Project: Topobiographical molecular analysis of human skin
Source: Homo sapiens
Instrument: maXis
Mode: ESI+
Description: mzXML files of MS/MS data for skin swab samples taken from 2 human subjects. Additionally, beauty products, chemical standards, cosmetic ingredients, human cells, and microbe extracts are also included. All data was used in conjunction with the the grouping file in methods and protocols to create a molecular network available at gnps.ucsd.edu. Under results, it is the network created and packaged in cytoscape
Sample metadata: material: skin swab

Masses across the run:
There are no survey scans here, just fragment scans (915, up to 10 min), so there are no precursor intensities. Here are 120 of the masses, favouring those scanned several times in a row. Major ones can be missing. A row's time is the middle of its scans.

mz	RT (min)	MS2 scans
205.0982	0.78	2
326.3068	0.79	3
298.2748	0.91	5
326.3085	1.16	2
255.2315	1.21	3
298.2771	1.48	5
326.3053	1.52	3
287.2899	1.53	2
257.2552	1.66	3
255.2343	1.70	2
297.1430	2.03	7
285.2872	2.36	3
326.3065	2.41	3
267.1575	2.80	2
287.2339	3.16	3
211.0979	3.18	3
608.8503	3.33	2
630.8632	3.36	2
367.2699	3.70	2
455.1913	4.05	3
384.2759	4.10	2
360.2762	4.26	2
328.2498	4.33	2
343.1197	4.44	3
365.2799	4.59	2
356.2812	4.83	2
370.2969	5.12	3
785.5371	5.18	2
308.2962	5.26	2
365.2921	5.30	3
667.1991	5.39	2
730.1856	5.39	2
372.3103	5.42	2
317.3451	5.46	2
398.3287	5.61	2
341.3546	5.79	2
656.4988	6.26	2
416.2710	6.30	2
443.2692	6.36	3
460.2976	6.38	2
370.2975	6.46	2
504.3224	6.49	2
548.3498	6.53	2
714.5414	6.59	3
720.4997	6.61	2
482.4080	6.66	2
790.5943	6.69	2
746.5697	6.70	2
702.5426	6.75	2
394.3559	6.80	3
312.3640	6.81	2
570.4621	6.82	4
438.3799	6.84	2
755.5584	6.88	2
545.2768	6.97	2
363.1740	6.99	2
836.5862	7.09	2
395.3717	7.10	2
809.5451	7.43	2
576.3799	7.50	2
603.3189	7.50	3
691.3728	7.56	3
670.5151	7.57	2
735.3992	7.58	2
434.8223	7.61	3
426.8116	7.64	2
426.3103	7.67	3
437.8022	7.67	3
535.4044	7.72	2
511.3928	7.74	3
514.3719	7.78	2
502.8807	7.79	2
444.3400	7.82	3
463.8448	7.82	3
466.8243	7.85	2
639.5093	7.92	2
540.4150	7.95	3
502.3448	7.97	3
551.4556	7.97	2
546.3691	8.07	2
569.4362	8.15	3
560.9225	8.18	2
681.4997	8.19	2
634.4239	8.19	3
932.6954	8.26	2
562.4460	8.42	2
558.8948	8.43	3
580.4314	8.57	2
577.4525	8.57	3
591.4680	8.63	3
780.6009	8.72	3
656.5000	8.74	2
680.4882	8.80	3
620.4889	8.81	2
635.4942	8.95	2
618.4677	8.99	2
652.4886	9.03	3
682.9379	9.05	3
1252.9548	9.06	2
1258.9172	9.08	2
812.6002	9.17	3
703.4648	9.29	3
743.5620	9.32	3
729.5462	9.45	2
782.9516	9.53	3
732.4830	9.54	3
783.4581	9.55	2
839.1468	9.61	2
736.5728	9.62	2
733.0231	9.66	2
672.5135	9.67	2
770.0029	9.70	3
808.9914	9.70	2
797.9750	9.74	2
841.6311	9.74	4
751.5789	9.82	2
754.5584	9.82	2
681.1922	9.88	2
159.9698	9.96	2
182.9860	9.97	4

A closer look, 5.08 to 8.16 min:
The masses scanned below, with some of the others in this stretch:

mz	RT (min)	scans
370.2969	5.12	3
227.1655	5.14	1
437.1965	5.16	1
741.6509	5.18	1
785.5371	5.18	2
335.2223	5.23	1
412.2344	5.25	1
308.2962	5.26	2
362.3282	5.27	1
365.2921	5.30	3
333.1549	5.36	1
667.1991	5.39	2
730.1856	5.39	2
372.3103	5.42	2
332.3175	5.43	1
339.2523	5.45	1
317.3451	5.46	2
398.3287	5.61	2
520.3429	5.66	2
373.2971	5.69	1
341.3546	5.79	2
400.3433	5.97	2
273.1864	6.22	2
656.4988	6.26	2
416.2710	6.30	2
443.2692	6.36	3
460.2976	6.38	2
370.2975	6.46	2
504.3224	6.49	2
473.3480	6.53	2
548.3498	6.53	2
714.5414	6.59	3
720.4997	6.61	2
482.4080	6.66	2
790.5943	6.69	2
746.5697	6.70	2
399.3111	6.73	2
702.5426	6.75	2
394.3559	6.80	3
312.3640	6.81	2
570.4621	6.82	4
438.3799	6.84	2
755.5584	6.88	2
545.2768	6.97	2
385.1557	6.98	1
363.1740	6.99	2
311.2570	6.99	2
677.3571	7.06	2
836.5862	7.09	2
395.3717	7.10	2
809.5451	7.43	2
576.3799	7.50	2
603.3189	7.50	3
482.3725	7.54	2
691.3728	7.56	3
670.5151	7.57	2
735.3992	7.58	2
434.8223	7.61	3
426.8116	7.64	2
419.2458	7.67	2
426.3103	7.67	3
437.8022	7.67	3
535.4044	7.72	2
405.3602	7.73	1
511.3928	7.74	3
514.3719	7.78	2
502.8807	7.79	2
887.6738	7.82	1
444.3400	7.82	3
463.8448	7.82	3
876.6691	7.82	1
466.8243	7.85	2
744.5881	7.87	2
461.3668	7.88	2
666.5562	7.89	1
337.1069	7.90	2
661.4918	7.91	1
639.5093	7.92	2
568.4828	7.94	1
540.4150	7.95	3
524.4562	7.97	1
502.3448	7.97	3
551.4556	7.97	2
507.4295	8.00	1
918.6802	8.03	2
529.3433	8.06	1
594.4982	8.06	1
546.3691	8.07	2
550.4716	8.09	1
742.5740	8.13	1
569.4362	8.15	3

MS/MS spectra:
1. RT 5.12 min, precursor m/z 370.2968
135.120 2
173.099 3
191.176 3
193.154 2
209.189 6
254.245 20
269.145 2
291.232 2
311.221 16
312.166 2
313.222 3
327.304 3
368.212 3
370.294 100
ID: Best ion formula, uncertain: C21H40NO4+.

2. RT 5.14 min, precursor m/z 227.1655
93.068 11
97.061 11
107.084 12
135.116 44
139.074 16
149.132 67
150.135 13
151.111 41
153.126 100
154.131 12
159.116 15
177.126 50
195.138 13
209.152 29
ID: [M+H]+ of C13H22O3; a weak lead is Methyl dihydrojasmonate, CCCCCC1C(=O)CCC1CC(=O)OC or something close to it.
Candidates for C13H22O3 [M+H]+, with the chance of each:
  Methyl dihydrojasmonate, CCCCCC1C(=O)CCC1CC(=O)OC 12%
  something else 88%

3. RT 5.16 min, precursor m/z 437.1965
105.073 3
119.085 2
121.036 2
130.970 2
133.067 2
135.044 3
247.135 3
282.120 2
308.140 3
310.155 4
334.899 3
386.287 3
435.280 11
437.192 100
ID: Best ion formula, uncertain: C24H30NaO6+. Another ion of the same compound would help confirm this.

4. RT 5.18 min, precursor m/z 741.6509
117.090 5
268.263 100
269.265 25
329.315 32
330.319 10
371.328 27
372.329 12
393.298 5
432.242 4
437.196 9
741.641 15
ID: Best ion formula, uncertain: C42H85N4O6+. This scan alone may not settle the call.

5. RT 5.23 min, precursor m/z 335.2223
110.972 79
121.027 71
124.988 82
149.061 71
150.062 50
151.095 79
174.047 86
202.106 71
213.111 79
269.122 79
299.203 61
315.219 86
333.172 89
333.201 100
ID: Best ion formula, uncertain: C20H31O4+. This scan alone may not settle the call.

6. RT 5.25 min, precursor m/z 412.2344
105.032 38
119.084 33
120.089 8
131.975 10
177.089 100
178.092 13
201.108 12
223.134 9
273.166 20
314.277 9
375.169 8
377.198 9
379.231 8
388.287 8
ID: C21H34NO7+; most likely C21H30O7 as [M+NH4]+. No structure assigned.

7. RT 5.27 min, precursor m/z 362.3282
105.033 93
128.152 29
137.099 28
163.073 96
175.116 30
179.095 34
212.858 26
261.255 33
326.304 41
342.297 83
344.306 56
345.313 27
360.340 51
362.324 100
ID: Best ion formula, uncertain: C20H44NO4+. This scan alone may not settle the call. Some main peaks are unassigned, so the spectrum may be mixed.

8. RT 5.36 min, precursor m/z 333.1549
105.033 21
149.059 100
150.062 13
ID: [M+NH4]+ of C18H18O5, probably Diethylene glycol dibenzoate, O=C(OCCOCCOC(=O)c1ccccc1)c1ccccc1. The selected precursor is its M+1 isotope peak.

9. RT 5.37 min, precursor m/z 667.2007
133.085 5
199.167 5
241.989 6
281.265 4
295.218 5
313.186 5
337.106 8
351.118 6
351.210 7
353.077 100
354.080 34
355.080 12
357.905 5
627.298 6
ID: Best ion formula, uncertain: C32H36NaO14+. This scan alone may not settle the call.

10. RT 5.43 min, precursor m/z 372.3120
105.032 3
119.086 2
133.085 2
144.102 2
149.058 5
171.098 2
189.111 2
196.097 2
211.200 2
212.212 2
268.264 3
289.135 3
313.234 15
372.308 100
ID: Best ion formula, uncertain: C21H42NO4+.

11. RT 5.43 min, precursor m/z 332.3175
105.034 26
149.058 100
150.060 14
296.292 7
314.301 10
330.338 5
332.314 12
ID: Best ion formula, uncertain: C19H42NO3+.

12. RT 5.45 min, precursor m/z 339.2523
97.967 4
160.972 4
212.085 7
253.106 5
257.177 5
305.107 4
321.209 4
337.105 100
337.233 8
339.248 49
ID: Best ion formula, uncertain: C18H36NaO4+. This scan alone may not settle the call. Some main peaks are unassigned, so the spectrum may be mixed.

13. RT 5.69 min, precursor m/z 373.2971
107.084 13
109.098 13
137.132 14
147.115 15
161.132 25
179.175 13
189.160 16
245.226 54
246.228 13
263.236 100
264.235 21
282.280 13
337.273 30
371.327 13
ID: Best ion formula, uncertain: C21H41O5+.

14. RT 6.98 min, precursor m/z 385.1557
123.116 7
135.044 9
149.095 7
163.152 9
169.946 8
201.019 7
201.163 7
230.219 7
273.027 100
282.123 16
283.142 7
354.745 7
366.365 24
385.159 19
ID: [M+Na]+ of C20H27O4P; best candidate, uncertain: 2-Ethylhexyl diphenyl phosphate, CCCCC(CC)COP(=O)(Oc1ccccc1)Oc1ccccc1. This scan alone may not settle the call.
Candidates for C20H27O4P [M+Na]+, with the chance of each:
  2-Ethylhexyl diphenyl phosphate, CCCCC(CC)COP(=O)(Oc1ccccc1)Oc1ccccc1 54%
  something else 46%

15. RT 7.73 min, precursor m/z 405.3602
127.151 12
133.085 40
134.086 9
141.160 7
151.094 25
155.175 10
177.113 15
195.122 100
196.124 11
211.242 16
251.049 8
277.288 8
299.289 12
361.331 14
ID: Best ion formula, uncertain: C23H49O5+. This scan alone may not settle the call.
Candidates for C23H48O5 [M+H]+, with the chance of each:
  2-[2-[2-(2-pentadecoxyethoxy)ethoxy]ethoxy]ethanol, CCCCCCCCCCCCCCCOCCOCCOCCOCCO 16%
  something else 84%

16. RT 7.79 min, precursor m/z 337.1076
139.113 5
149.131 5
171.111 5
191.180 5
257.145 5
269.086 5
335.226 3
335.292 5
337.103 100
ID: Ion formula C18H18NaO5+; adduct and structure open. Another ion of the same compound would help confirm this.

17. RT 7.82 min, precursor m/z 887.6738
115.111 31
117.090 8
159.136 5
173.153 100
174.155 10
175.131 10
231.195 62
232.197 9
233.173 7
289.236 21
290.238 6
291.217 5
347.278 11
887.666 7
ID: Best ion formula, uncertain: C46H95O15+. Class: Organooxygen compounds.

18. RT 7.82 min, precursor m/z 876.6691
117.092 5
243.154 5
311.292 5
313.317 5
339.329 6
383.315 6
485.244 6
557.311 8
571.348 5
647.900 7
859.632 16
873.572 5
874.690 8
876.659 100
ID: Best ion formula, uncertain: C44H94NO15+. This scan alone may not settle the call.

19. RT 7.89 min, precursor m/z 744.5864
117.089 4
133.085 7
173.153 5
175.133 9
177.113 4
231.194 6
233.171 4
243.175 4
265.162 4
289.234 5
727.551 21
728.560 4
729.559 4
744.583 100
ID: C38H82NO12+; most likely C38H78O12 as [M+NH4]+. No structure assigned. Class: Organooxygen compounds. This scan alone may not settle the call.
Candidates for C38H78O12 [M+NH4]+, with the chance of each:
  CCCCCCCCCCCCCCCCOCCOCCOCCOCCOCCOCCOCCOCCOCCOCCOCCO 39%
  something else 61%

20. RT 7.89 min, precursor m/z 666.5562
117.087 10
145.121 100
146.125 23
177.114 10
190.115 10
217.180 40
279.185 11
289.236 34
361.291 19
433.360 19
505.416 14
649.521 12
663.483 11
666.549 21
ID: Best ion formula, uncertain: C36H76NO9+. This scan alone may not settle the call.
Candidates for C36H72O9 [M+NH4]+, with the chance of each:
  1,6,11,16,21,26,31,36,41-nonaoxacyclopentatetracontane, C1CCOCCCCOCCCCOCCCCOCCCCOCCCCOCCCCOCCCCOCCCCOC1 30%
  something else 70%

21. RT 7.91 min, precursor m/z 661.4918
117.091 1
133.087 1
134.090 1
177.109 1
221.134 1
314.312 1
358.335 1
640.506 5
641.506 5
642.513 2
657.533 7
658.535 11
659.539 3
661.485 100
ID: Ion formula C34H70NaO10+; adduct and structure open. Another ion of the same compound would help confirm this.

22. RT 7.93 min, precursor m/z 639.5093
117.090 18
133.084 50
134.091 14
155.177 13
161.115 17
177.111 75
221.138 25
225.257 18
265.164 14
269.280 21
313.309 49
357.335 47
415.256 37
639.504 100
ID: C34H71O10+; most likely C34H70O10 as [M+H]+. No structure assigned. Class: Organooxygen compounds.
Candidates for C34H70O10 [M+H]+, with the chance of each:
  CCCCCCCCCCCCCCCCOCCOCCOCCOCCOCCOCCOCCOCCOCCO 45%
  something else 55%

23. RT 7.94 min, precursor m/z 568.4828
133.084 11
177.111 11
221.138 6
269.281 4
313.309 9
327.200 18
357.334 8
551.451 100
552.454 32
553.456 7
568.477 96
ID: [M+NH4]+ of C30H62O8; a weak lead is CCCCCCCCCCCCCCCCOCCOCCOCCOCCOCCOCCOCCO or something close to it. Class: Organooxygen compounds.

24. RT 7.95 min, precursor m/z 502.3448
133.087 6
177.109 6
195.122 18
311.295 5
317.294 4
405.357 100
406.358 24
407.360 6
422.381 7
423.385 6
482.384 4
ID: [M+NH4]+ of C23H48O8S; a weak lead is CCCCCCCCCCCCCCCOCCOCCOCCOCCOS(=O)(=O)O or something close to it.

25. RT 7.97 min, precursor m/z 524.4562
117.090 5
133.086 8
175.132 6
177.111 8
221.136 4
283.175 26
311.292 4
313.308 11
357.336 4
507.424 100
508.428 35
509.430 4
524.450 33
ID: [M+NH4]+ of C28H58O7; a weak lead is CCCCCCCCCCCCCCCCOCCOCCOCCOCCOCCOCCO or something close to it. Class: Organooxygen compounds.

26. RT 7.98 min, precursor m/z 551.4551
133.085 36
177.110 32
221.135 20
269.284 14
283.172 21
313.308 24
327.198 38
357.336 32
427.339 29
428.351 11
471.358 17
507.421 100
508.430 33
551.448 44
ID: Comes out with scan 23, and the two masses fit one molecule, C30H62O8, as [M+NH4]+ there and [M+H]+ here. That would make the ion C30H63O8+.
Candidates for C30H62O8 [M+H]+, with the chance of each:
  CCCCCCCCCCCCCCCCOCCOCCOCCOCCOCCOCCOCCO 23%
  CCCCCCCCC(CCCCCC)COCCOCCOCCOCCOCCOCCOCCO 5%
  CC(C)(C)OCCCCCCCCCCCCCCOCCOCCOCCOCCOCCOCCO 3%
  something else 69%

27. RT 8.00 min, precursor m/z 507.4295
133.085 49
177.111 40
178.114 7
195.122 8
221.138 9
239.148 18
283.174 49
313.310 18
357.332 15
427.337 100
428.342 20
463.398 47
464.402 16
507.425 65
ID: Elutes with scan 25, and together they fit one molecule, C28H58O7, as [M+NH4]+ there and [M+H]+ here. So this ion is probably C28H59O7+.
Candidates for C28H58O7 [M+H]+, with the chance of each:
  CCCCCCCCCCCCCCCCOCCOCCOCCOCCOCCOCCO 37%
  something else 63%

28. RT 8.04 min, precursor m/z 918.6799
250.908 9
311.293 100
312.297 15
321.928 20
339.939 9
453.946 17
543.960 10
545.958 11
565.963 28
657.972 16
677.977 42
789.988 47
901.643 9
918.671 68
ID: Best ion formula, uncertain: C46H96NO16+. This scan alone may not settle the call. Some main peaks are unassigned, so the spectrum may be mixed.

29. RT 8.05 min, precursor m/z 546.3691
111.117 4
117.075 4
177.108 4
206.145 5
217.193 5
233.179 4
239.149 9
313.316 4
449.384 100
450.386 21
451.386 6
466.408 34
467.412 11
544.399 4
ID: [M+NH4]+ of C25H52O9S; a weak lead is CCCCCCCCCCCCCCCOCCOCCOCCOCCOCCOS(=O)(=O)O or something close to it.

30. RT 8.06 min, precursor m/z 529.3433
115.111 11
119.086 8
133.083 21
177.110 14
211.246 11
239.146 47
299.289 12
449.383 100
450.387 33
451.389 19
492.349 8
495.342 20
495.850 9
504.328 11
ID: Comes out with scan 29, and together they fit one molecule, C25H52O9S, as [M+NH4]+ there and [M+H]+ here. [M+H]+ of C25H52O9S; a weak lead is CCCCCCCCCCCCCCCOCCOCCOCCOCCOCCOS(=O)(=O)O or something close to it. Class: Organic sulfuric acids and derivatives. This scan alone may not settle the call.
Candidates for C25H52O9S [M+H]+, with the chance of each:
  CCCCCCCCCCCCCCCOCCOCCOCCOCCOCCOS(=O)(=O)O 33%
  something else 67%

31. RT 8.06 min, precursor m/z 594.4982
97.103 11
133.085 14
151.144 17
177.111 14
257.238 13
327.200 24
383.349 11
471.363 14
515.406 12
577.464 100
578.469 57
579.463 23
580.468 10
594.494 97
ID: Best ion formula, uncertain: C32H68NO8+. This scan alone may not settle the call.

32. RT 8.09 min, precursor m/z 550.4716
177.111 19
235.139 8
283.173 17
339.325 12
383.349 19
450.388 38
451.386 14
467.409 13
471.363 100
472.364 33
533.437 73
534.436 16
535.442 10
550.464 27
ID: Best ion formula, uncertain: C30H64NO7+. This scan alone may not settle the call.

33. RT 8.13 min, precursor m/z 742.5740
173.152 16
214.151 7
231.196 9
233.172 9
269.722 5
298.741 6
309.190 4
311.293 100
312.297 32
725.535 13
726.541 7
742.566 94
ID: Best ion formula, uncertain: C38H80NO12+. This scan alone may not settle the call.
Candidates for C38H76O12 [M+NH4]+, with the chance of each:
  CCCCCCCCCCCCCCCCCC(=O)OCCOCCOCCOCCOCCOCCOCCOCCOCCOCCO 42%
  something else 58%

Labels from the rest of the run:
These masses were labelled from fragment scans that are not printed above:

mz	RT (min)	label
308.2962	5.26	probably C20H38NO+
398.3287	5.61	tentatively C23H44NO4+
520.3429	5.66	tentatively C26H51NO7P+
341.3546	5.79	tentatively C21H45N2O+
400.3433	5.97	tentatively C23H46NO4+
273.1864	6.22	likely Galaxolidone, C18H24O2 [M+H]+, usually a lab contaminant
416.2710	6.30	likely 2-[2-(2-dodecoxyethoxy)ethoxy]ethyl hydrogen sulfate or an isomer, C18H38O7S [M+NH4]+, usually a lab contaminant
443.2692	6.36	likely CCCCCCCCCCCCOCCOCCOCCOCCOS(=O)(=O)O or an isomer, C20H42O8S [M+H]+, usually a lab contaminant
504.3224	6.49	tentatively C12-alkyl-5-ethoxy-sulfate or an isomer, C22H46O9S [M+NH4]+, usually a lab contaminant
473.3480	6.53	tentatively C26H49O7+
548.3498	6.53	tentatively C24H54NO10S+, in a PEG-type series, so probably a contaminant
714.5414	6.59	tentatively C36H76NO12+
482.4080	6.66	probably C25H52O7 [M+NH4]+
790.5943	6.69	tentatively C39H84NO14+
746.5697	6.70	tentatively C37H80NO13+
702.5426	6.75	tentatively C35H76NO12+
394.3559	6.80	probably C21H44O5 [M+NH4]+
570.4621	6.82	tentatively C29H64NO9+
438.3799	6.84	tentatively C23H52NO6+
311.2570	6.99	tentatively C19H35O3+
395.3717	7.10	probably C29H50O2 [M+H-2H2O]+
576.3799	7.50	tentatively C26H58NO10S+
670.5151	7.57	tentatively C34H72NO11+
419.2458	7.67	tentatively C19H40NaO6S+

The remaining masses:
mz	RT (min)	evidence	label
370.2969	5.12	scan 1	tentatively C21H40NO4+
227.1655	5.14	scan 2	tentatively Methyl dihydrojasmonate or an isomer, C13H22O3 [M+H]+
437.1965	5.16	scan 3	tentatively C24H30NaO6+
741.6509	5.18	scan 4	tentatively C42H85N4O6+
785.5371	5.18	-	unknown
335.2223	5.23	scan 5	tentatively C20H31O4+
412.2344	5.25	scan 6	probably C21H30O7 [M+NH4]+
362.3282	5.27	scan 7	tentatively C20H44NO4+ (the spectrum may be mixed)
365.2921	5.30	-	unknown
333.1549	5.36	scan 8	perhaps an isotope peak of C18H22NO5+
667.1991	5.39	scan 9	tentatively C32H36NaO14+
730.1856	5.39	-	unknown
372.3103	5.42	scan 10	tentatively C21H42NO4+
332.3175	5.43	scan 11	tentatively C19H42NO3+
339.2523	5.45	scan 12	tentatively C18H36NaO4+ (the spectrum may be mixed)
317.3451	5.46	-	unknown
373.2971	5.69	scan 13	tentatively C21H41O5+
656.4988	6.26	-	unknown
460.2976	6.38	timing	probably [M+NH4]+ of the molecule that gives 443.2692 (likely CCCCCCCCCCCCOCCOCCOCCOCCOS(=O)(=O)O or an isomer), usually a lab contaminant
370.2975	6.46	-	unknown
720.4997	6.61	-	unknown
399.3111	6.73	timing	probably [M+Na]+ of the molecule that gives 394.3559 (C21H44O5)
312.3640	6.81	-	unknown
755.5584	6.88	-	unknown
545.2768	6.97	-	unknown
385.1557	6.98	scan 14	tentatively 2-Ethylhexyl diphenyl phosphate, C20H27O4P [M+Na]+, usually a lab contaminant
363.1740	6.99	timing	probably [M+H]+ of the molecule that gives 385.1557 (tentatively 2-Ethylhexyl diphenyl phosphate), usually a lab contaminant
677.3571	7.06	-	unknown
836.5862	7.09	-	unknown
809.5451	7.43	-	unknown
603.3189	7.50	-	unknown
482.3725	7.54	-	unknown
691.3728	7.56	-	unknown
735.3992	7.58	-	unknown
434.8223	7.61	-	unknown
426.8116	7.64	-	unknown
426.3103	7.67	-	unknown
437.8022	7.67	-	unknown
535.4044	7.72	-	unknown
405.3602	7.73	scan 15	tentatively C23H49O5+
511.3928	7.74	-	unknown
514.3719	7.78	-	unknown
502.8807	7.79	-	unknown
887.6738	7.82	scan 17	tentatively C46H95O15+
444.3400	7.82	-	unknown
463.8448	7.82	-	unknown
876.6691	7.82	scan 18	tentatively C44H94NO15+
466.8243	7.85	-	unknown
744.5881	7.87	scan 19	probably C38H78O12 [M+NH4]+
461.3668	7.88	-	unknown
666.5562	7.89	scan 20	tentatively C36H76NO9+
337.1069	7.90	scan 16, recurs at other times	probably C18H18NaO5+ (perhaps background, or a peak's tail)
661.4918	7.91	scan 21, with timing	probably [M+Na]+ of the molecule that gives 639.5093 (C34H70O10)
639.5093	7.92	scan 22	probably C34H70O10 [M+H]+
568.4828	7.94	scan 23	tentatively CCCCCCCCCCCCCCCCOCCOCCOCCOCCOCCOCCOCCO or an isomer, C30H62O8 [M+NH4]+, usually a lab contaminant
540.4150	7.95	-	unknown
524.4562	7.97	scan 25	tentatively CCCCCCCCCCCCCCCCOCCOCCOCCOCCOCCOCCO or an isomer, C28H58O7 [M+NH4]+, usually a lab contaminant
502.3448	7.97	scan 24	tentatively CCCCCCCCCCCCCCCOCCOCCOCCOCCOS(=O)(=O)O or an isomer, C23H48O8S [M+NH4]+, usually a lab contaminant
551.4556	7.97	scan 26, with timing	probably [M+H]+ of the molecule that gives 568.4828 (tentatively CCCCCCCCCCCCCCCCOCCOCCOCCOCCOCCOCCOCCO or an isomer), usually a lab contaminant
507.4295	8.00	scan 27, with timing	probably [M+H]+ of the molecule that gives 524.4562 (tentatively CCCCCCCCCCCCCCCCOCCOCCOCCOCCOCCOCCO or an isomer), usually a lab contaminant
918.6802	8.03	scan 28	tentatively C46H96NO16+ (the spectrum may be mixed)
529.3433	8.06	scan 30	tentatively CCCCCCCCCCCCCCCOCCOCCOCCOCCOCCOS(=O)(=O)O or an isomer, C25H52O9S [M+H]+, usually a lab contaminant
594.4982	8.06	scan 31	tentatively C32H68NO8+
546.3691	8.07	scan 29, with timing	probably [M+NH4]+ of the molecule that gives 529.3433 (tentatively CCCCCCCCCCCCCCCOCCOCCOCCOCCOCCOS(=O)(=O)O or an isomer), usually a lab contaminant
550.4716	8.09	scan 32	tentatively C30H64NO7+
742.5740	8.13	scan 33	tentatively C38H80NO12+
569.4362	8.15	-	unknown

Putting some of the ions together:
- At 6.36 min, 2 masses probably come from one molecule, likely CCCCCCCCCCCCOCCOCCOCCOCCOS(=O)(=O)O or an isomer (C20H42O8S), usually a lab contaminant: 443.2692 [M+H]+ and 460.2976 [M+NH4]+.
- At 6.80 min, 2 masses probably come from one molecule, C21H44O5: 394.3559 [M+NH4]+ and 399.3111 [M+Na]+.
- At 6.98 min, 2 masses probably come from one molecule, tentatively 2-Ethylhexyl diphenyl phosphate (C20H27O4P), usually a lab contaminant: 385.1557 [M+Na]+ and 363.1740 [M+H]+.
- At 7.92 min, 2 masses probably come from one molecule, C34H70O10: 639.5093 [M+H]+ and 661.4918 [M+Na]+.
- At 7.94 min, 2 masses probably come from one molecule, tentatively CCCCCCCCCCCCCCCCOCCOCCOCCOCCOCCOCCOCCO or an isomer (C30H62O8), usually a lab contaminant: 568.4828 [M+NH4]+ and 551.4556 [M+H]+.
- At 7.97 min, 2 masses probably come from one molecule, tentatively CCCCCCCCCCCCCCCCOCCOCCOCCOCCOCCOCCO or an isomer (C28H58O7), usually a lab contaminant: 524.4562 [M+NH4]+ and 507.4295 [M+H]+.
- At 8.06 min, 2 masses probably come from one molecule, tentatively CCCCCCCCCCCCCCCOCCOCCOCCOCCOCCOS(=O)(=O)O or an isomer (C25H52O9S), usually a lab contaminant: 529.3433 [M+H]+ and 546.3691 [M+NH4]+.